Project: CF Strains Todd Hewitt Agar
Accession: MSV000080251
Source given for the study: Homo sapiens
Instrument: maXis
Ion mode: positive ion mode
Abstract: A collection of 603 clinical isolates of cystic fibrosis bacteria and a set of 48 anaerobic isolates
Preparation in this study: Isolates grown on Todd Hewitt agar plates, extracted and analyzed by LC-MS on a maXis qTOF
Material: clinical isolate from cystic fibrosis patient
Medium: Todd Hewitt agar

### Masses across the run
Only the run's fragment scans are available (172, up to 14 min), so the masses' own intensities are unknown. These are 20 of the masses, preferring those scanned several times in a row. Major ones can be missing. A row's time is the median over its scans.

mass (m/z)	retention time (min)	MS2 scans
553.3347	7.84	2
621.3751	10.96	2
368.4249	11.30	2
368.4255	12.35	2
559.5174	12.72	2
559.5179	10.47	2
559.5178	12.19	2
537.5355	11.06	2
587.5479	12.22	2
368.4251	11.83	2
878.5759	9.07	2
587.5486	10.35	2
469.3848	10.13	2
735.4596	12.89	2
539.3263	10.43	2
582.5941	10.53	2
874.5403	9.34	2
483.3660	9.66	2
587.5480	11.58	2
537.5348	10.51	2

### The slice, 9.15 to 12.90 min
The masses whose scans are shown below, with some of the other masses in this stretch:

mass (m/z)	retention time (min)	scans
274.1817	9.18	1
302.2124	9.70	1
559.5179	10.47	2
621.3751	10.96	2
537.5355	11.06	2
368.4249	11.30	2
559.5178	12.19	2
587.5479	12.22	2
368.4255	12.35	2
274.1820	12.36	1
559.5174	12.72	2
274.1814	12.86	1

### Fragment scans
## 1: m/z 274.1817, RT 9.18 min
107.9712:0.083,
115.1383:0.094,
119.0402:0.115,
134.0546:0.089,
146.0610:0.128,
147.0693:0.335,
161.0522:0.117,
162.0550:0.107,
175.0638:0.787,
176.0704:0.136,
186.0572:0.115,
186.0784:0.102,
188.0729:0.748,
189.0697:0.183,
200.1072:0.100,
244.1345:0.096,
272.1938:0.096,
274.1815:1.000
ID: Ion C17H24NO2+, likely [M+H]+ of C17H23NO2; structure open.

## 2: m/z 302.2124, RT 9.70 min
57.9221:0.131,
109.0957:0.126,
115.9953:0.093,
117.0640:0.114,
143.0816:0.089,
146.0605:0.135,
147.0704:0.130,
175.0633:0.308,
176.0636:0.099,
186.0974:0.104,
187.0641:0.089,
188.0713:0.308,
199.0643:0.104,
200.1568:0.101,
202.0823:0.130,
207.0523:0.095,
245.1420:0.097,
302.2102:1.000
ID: Tentative composition C19H28NO2+.

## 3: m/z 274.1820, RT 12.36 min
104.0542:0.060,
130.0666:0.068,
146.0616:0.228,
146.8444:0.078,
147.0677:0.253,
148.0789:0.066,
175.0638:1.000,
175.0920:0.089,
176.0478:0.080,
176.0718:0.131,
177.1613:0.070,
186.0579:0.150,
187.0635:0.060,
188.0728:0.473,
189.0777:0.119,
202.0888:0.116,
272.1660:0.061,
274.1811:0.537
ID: The ion is C17H24NO2+. This scan alone may not settle the call.

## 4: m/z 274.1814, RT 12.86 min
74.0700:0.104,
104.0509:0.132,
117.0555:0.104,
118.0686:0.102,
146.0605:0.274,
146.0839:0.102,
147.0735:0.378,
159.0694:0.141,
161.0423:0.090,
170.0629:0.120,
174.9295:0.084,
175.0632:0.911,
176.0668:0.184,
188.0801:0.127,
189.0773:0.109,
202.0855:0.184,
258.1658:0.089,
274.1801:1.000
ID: Ion C17H24NO2+, likely [M+H]+ of C17H23NO2; structure open.
Candidates for C17H23NO2 [M+H]+, with the chance of each:
1-hydroxy-2-octylquinolin-4-one, CCCCCCCCc1cc(=O)c2ccccc2n1O: 9%
3-hydroxy-2-octyl-1H-quinolin-4-one, CCCCCCCCc1nc2ccccc2c(O)c1O (in silico): 5%
none of these: 86%
Peak formulas, by exact mass:
146.0605: C9H8NO+ (C8H16O lost)
202.0855: C12H12NO2+ (C5H12 lost)
274.1801: precursor

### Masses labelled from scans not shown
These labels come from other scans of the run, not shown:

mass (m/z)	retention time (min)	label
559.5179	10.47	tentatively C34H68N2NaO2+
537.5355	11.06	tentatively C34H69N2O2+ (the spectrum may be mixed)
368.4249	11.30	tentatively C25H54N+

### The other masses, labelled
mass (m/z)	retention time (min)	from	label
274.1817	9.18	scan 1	probably C17H23NO2 [M+H]+
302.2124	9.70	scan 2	tentatively C19H28NO2+
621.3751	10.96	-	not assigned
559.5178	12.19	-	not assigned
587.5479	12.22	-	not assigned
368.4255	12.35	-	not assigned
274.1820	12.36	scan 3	probably C17H24NO2+
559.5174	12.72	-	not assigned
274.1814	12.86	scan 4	probably C17H23NO2 [M+H]+